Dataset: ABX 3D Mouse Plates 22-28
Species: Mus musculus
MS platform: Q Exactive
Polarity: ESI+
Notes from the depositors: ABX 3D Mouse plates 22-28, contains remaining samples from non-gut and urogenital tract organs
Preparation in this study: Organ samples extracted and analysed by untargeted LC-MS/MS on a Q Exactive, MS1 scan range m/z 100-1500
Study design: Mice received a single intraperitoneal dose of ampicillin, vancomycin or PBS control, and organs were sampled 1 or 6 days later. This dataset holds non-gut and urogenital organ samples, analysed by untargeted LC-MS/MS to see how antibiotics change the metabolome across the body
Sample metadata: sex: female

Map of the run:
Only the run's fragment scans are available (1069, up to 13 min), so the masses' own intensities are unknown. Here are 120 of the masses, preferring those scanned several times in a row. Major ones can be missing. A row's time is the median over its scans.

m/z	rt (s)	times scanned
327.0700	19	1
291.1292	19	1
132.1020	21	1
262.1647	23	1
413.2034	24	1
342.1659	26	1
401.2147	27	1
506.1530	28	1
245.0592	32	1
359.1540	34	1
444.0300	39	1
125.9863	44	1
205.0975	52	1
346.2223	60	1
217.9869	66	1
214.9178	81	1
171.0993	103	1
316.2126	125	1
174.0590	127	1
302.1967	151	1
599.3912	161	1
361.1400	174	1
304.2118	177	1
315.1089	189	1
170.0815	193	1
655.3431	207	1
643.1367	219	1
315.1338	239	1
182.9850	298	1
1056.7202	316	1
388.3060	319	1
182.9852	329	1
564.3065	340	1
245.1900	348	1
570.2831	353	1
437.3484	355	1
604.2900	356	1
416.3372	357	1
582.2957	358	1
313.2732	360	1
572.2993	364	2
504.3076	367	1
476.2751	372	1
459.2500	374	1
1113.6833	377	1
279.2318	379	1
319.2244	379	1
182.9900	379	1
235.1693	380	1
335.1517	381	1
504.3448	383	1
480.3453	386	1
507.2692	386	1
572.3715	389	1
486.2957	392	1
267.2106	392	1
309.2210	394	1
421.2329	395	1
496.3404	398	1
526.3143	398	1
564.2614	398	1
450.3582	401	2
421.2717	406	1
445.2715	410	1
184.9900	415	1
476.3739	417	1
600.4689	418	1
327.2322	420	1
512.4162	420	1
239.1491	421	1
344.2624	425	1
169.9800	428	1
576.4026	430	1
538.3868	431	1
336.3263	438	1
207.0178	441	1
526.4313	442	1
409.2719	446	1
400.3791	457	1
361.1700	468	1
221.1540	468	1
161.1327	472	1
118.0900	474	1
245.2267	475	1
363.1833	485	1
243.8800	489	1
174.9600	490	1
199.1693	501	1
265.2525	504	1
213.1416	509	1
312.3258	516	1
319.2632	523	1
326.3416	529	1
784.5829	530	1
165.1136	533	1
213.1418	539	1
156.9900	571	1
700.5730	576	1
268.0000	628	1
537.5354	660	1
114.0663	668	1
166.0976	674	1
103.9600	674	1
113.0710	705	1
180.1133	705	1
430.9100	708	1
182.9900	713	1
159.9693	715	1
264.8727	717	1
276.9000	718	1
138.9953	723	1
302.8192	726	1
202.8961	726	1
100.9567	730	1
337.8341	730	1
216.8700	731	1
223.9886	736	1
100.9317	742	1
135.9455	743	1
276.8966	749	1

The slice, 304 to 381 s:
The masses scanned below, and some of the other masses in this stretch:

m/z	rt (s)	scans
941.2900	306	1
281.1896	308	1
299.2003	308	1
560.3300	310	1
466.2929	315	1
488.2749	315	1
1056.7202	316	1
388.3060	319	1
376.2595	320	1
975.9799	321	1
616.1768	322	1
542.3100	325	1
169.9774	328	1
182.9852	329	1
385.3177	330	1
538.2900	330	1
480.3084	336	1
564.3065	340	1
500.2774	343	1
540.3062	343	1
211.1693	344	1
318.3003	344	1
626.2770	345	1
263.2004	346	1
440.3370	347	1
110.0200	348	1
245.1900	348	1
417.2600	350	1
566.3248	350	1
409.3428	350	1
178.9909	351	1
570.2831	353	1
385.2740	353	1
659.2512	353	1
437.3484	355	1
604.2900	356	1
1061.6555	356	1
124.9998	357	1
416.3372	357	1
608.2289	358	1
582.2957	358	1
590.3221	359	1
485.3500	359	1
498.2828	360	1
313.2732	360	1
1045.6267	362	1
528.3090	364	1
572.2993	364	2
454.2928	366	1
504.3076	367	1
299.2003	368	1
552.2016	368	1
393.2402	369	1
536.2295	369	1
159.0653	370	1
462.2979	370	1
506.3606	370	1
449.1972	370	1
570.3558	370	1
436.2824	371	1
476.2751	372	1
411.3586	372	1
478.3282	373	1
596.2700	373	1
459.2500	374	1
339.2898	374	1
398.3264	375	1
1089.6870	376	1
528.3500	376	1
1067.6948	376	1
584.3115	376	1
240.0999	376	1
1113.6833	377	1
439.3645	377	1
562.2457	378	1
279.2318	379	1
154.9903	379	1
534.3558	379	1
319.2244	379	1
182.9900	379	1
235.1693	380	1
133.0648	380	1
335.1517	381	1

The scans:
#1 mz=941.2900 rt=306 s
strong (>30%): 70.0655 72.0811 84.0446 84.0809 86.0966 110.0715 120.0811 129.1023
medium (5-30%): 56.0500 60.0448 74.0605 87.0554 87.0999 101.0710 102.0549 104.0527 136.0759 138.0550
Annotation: Small ions: 120.0811 C8H10N+, 86.0966 C5H12N+, 84.0809 C5H10N+, 72.0811 C4H10N+, 70.0655 C4H8N+. Possible markers: 120.0811 (phenylalanine immonium), 86.0966 (leucine or isoleucine immonium), 84.0809 (lysine or pipecolate immonium). No confident formula. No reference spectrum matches.

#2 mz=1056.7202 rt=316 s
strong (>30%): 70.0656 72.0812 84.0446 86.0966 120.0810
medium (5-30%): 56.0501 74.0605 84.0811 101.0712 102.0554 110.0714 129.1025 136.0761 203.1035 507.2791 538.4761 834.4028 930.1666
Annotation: Small ions: 120.0810 C8H10N+, 86.0966 C5H12N+, 84.0446 C4H6NO+, 72.0812 C4H10N+, 70.0656 C4H8N+. Possible markers: 120.0810 (phenylalanine immonium), 86.0966 (leucine or isoleucine immonium), 84.0446 (glutamate or glutamine fragment). No confident formula. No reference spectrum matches.

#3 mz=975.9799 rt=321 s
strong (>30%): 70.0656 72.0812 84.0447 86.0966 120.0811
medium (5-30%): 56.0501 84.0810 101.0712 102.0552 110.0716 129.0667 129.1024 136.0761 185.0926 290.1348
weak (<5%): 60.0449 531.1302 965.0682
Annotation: Small ions: 120.0811 C8H10N+, 86.0966 C5H12N+, 84.0447 C4H6NO+, 72.0812 C4H10N+, 70.0656 C4H8N+. Possible markers: 120.0811 (phenylalanine immonium), 86.0966 (leucine or isoleucine immonium), 84.0447 (glutamate or glutamine fragment). No confident formula. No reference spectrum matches.

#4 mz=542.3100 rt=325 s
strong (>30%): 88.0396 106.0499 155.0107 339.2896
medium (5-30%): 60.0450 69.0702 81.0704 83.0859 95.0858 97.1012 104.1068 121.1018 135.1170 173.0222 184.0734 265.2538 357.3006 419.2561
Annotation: Peaks explained: 339.2896 C21H39O3+, 88.0396 C3H6NO2+. A weak lead: LPS 18:0;O, C24H48NO10P, [M+H]+. (p = 0.63)

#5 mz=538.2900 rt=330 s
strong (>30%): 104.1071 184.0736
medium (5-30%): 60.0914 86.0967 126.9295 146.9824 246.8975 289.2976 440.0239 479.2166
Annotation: Mass differences fit C3H9N to 479.2166. Peaks explained: 479.2166 C23H37NaO7P+, 146.9824 C2H5NaO4P+, 104.1071 C5H14NO+, 86.0967 C5H12N+. Likely formula C26H46NO7P ([M+Na]+, ion C26H46NNaO7P+). (p = 0.78) Class: Glycerophospholipids.

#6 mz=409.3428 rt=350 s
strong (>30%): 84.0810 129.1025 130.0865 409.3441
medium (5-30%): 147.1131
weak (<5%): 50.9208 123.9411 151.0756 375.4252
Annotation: Fragment formulas: 147.1131 C6H15N2O2+, 130.0865 C6H12NO2+, 129.1025 C6H13N2O+, 84.0810 C5H10N+. A weak lead: FA 18:2 amide of lysine, C24H44N2O3, [M+H]+. (p = 0.50)

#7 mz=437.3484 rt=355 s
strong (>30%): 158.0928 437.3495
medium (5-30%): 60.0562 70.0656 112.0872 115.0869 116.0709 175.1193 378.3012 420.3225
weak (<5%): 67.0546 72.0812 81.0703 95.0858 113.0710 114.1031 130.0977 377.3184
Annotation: Likely formula C24H44N4O3 ([M+H]+, ion C24H45N4O3+). (p = 0.99)

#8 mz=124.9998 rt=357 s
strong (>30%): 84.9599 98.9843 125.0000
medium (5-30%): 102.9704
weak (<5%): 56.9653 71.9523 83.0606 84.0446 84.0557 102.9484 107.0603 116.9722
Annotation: Ion formula C2H6O4P+; adduct and structure open. May be an in-source fragment.

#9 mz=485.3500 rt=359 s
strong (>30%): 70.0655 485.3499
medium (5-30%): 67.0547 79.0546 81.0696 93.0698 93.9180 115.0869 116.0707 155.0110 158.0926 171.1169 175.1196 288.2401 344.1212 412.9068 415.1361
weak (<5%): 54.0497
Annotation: Small ions: 171.1169 C13H15+, 158.0926 C6H12N3O2+, 116.0707 C5H10NO2+, 79.0546 C6H7+, 70.0655 C4H8N+. Possible markers: 70.0655 (proline immonium). No confident formula. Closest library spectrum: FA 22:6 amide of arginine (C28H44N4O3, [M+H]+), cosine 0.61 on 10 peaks; too weak to name it.

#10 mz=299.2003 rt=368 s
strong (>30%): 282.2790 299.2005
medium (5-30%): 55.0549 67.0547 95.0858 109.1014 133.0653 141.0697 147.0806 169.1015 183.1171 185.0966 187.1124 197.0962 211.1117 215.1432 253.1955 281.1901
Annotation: Mass differences fit H2O to 281.1901, CH2O2 to 253.1955. Ion formula probably C20H27O2+. (p = 0.71)

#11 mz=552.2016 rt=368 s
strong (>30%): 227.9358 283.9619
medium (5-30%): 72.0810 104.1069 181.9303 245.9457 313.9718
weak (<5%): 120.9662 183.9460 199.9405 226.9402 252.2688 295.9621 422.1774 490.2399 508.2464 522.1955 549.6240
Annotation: Small ions: 104.1069 C5H14NO+, 72.0810 C4H10N+. Possible markers: 104.1069 (choline). No confident formula. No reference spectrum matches.

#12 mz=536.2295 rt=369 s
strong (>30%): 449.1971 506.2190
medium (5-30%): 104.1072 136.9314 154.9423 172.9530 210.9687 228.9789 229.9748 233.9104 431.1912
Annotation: Mass differences fit CH2O to 506.2190. Small ions: 104.1072 C5H14NO+. No confident formula. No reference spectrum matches.

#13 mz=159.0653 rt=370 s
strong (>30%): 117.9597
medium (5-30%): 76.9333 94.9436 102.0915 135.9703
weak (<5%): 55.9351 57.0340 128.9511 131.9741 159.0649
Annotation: Reads as inorganic or metal-containing ion. (p = 0.80)

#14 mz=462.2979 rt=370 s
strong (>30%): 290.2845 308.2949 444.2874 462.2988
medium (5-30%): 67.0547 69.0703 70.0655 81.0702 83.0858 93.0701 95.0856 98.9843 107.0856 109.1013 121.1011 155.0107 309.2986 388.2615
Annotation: Mass differences fit H2O to 444.2874. Assigned ions: 444.2874 C23H43NO5P+, 308.2949 C20H38NO+, 290.2845 C20H36N+, 81.0702 C6H9+. Likely the lipid LPE O-18:3 (C23H44NO6P, [M+H]+). (p = 0.85)

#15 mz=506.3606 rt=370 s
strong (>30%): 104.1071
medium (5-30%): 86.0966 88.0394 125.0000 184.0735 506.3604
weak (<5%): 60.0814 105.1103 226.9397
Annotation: Fragments: 184.0735 C5H15NO4P+, 104.1071 C5H14NO+, 88.0394 C3H6NO2+, 86.0966 C5H12N+. Likely the lipid LPC O-18:2 (C26H52NO6P, [M+H]+). (p = 0.78)

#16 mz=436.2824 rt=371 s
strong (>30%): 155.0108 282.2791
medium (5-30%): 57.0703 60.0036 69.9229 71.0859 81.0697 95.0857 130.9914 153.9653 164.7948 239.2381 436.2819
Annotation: Likely the lipid LPE 16:0 (C21H44NO7P, [M+H-H2O]+). (p = 0.70)

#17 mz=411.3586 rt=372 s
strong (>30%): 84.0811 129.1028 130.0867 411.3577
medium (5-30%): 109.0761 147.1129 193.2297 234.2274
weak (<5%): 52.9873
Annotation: Assigned ions: 130.0867 C6H12NO2+, 129.1028 C6H13N2O+, 84.0811 C5H10N+. Likely formula C24H46N2O3 ([M+H]+, ion C24H47N2O3+). (p = 0.99)

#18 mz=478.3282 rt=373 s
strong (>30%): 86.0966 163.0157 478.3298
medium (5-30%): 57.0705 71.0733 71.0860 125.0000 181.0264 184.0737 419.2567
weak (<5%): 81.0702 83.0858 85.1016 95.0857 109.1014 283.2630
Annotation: Assigned ions: 419.2567 C21H40O6P+, 163.0157 C5H8O4P+, 125.0000 C2H6O4P+, 86.0966 C5H12N+. Likely the lipid LPC 16:0 (C24H50NO7P, [M+H-H2O]+). (p = 0.82)

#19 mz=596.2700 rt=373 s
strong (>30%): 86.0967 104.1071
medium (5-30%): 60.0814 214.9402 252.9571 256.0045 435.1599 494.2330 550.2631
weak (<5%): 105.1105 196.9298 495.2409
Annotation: Small ions: 104.1071 C5H14NO+, 86.0967 C5H12N+, 60.0814 C3H10N+. Possible markers: 104.1071 (choline). No confident formula. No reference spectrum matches.

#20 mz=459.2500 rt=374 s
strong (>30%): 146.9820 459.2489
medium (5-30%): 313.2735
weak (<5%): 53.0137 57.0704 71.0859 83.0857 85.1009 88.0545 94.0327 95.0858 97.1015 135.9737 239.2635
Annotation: Peaks explained: 313.2735 C19H37O3+, 146.9820 C2H5NaO4P+, 71.0859 C5H11+. Ion formula probably C21H41NaO7P+. (p = 0.59).
Chance of each structure for C21H41O7P [M+Na]+: CCCCCCCCCCCCCCCC(=O)OCC(O)COP1(=O)OCCO1 (in silico): 0.12 | something else: 0.88

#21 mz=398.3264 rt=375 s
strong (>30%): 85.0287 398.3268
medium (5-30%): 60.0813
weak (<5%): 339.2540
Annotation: Fragment formulas: 85.0287 C4H5O2+, 60.0813 C3H10N+. CAR 16:1, C23H43NO4, [M+H]+; acylcarnitine by its class-specific fragments.

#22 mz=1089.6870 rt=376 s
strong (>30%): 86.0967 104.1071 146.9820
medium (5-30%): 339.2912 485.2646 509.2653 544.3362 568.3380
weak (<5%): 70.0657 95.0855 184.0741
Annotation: Assigned ions: 146.9820 C2H5NaO4P+, 104.1071 C5H14NO+, 86.0967 C5H12N+. Ion formula probably C54H104N2NaO14P2+. (p = 0.62)

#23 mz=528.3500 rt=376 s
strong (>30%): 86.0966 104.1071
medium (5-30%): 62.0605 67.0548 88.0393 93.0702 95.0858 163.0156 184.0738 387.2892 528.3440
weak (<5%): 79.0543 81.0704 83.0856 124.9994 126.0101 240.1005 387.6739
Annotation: Small ions: 104.1071 C5H14NO+, 93.0702 C7H9+, 86.0966 C5H12N+, 67.0548 C5H7+, 62.0605 C2H8NO+. Possible markers: 104.1071 (choline). No confident formula. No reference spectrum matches.

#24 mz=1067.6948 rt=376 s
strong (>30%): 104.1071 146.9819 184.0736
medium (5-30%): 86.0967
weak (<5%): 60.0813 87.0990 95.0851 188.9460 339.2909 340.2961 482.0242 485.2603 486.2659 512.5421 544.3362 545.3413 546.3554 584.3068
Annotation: Ion formula probably C52H104N2NaO14P2+. The selected precursor is its M+2 isotope peak. (p = 0.80)

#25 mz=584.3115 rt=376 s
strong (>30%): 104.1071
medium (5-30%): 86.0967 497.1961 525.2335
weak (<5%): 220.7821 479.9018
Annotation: Likely formula C28H52NO7P ([M+K]+, ion C28H52KNO7P+). This ion alone may not settle the call. (p = 0.76)

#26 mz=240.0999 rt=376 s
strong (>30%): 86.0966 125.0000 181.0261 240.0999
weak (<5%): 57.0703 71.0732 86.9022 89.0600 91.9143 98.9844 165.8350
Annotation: Mass differences fit C3H9N to 181.0261. Assigned product ions: 181.0261 C5H10O5P+, 125.0000 C2H6O4P+, 89.0600 C4H9O2+, 86.0966 C5H12N+. Tentatively C[N+](C)(C)CCOP(=O)(O)OCCC=O or a related isomer (C8H19NO5P, [M]+). (p = 0.50)

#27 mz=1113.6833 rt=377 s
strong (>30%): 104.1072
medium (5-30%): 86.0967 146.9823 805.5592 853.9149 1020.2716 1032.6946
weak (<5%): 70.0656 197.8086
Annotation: Appears at about the same time as scan 25, and the two masses fit one molecule, C28H52NO7P, as [M+K]+ there and [2M+Na]+ here. That would make the ion C56H104N2NaO14P2+.

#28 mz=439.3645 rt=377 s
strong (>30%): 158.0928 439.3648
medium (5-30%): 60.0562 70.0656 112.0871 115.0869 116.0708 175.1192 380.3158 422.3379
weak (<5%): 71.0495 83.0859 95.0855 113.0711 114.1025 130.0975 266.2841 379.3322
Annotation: Mass differences fit NH3 to 422.3379. Fragments: 175.1192 C6H15N4O2+, 158.0928 C6H12N3O2+, 116.0708 C5H10NO2+, 70.0656 C4H8N+. A weak lead: FA 18:1 amide of arginine, C24H46N4O3, [M+H]+. (p = 0.53)

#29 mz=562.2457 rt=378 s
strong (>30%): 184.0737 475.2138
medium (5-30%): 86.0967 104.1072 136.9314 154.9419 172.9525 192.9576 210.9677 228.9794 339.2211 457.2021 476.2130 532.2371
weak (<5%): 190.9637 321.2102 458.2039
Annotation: Small ions: 104.1072 C5H14NO+, 86.0967 C5H12N+. No confident formula. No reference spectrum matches.

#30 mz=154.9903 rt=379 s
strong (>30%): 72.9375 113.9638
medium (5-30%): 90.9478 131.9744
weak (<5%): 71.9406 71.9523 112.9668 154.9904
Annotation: Reads as inorganic or metal-containing ion. (p = 0.80)

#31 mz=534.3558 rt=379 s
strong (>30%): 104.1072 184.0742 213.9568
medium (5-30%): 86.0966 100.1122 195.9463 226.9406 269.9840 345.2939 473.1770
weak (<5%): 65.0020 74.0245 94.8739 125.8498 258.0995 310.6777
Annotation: Peaks explained: 184.0742 C5H15NO4P+, 104.1072 C5H14NO+, 100.1122 C6H14N+, 86.0966 C5H12N+. lysophosphatidylcholine; LPC 19:2; C27H52NO7P; [M+H]+.

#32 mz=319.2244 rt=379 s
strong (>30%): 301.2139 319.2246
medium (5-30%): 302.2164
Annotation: Mass differences fit H2O to 301.2139. Likely formula C18H32O3 ([M+Na]+, ion C18H32NaO3+). (p = 0.84)

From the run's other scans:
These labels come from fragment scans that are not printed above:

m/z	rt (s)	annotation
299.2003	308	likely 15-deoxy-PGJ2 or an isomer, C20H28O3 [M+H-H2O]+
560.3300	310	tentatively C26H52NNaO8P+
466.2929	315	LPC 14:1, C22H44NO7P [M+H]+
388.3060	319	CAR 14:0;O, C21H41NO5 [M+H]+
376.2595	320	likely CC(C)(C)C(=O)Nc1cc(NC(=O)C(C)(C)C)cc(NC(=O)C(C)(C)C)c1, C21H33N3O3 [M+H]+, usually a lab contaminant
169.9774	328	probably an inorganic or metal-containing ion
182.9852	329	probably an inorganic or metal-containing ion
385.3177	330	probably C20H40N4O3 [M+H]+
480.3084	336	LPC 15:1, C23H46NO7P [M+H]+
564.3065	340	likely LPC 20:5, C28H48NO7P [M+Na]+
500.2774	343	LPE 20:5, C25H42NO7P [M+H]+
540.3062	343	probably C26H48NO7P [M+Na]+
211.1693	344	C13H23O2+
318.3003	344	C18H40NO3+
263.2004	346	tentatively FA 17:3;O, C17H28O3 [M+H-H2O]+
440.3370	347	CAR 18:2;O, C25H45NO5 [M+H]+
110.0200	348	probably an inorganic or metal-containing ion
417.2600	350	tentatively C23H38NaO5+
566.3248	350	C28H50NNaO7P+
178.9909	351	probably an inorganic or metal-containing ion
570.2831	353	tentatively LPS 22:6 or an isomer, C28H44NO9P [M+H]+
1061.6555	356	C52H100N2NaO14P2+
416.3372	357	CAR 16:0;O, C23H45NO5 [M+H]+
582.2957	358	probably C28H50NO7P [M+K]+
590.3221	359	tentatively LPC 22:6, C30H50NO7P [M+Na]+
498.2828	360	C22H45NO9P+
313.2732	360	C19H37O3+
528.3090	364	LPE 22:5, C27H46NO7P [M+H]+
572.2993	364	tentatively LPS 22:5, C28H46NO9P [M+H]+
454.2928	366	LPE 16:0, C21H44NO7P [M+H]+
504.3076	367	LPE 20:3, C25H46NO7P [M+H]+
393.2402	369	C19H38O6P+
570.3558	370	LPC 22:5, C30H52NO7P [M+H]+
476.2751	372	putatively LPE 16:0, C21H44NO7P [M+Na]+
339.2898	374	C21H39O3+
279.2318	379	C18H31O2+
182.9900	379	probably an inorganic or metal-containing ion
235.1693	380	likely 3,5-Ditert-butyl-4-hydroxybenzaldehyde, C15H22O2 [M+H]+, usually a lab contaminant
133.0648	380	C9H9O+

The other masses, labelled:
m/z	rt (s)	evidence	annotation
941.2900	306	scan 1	unknown
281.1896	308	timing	probably [M+H-2H2O]+ of the molecule that gives 299.2003 (likely 15-deoxy-PGJ2 or an isomer)
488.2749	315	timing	probably [M+Na]+ of the molecule that gives 466.2929 (LPC 14:1)
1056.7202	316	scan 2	unknown
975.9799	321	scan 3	unknown
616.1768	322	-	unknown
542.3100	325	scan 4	tentatively LPS 18:0;O, C24H48NO10P [M+H]+
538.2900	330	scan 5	probably C26H46NO7P [M+Na]+
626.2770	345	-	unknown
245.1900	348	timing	probably [M+H-2H2O]+ of the molecule that gives 263.2004 (tentatively FA 17:3;O)
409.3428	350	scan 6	tentatively FA 18:2 amide of lysine, C24H44N2O3 [M+H]+
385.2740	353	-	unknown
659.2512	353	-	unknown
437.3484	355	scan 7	probably C24H44N4O3 [M+H]+
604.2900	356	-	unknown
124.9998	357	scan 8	probably C2H6O4P+
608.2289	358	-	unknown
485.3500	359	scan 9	unknown
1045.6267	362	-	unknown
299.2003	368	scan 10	tentatively C20H27O2+
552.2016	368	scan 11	unknown
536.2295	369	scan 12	unknown
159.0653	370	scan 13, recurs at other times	probably an inorganic or metal-containing ion (perhaps background, or a peak's tail)
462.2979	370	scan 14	likely LPE O-18:3, C23H44NO6P [M+H]+
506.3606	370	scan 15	likely LPC O-18:2, C26H52NO6P [M+H]+
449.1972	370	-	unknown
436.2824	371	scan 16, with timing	likely LPE 16:0, C21H44NO7P [M+H-H2O]+, though it may just be [M+K]+ of the molecule that gives 398.3264 (CAR 16:1)
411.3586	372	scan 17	probably C24H46N2O3 [M+H]+
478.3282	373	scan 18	likely LPC 16:0, C24H50NO7P [M+H-H2O]+
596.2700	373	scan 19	unknown
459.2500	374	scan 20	tentatively C21H41NaO7P+
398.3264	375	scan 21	CAR 16:1, C23H43NO4 [M+H]+
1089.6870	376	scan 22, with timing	probably [2M+Na]+ of the molecule that gives 534.3558 (LPC 19:2)
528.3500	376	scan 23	unknown
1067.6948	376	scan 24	perhaps an isotope peak of C52H104N2NaO14P2+
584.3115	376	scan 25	probably C28H52NO7P [M+K]+
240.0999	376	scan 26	tentatively C[N+](C)(C)CCOP(=O)(O)OCCC=O or an isomer, C8H19NO5P [M]+
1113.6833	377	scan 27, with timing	probably [2M+Na]+ of the molecule that gives 584.3115 (C28H52NO7P)
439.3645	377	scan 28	tentatively FA 18:1 amide of arginine, C24H46N4O3 [M+H]+
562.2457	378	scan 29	unknown
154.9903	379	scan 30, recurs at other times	probably an inorganic or metal-containing ion (perhaps background, or a peak's tail)
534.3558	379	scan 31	LPC 19:2, C27H52NO7P [M+H]+
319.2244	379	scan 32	probably C18H32O3 [M+Na]+
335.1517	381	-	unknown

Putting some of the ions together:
- At 308 s, 2 masses probably come from one molecule, likely 15-deoxy-PGJ2 or an isomer (C20H28O3): 299.2003 [M+H-H2O]+ and 281.1896 [M+H-2H2O]+.
- At 315 s, 2 masses probably come from one molecule, LPC 14:1 (C22H44NO7P): 466.2929 [M+H]+ and 488.2749 [M+Na]+.
- At 346 s, 2 masses probably come from one molecule, tentatively FA 17:3;O (C17H28O3): 263.2004 [M+H-H2O]+ and 245.1900 [M+H-2H2O]+.
- At 376 s, 2 masses probably come from one molecule, C28H52NO7P: 584.3115 [M+K]+ and 1113.6833 [2M+Na]+.
- At 379 s, 2 masses probably come from one molecule, LPC 19:2 (C27H52NO7P): 534.3558 [M+H]+ and 1089.6870 [2M+Na]+.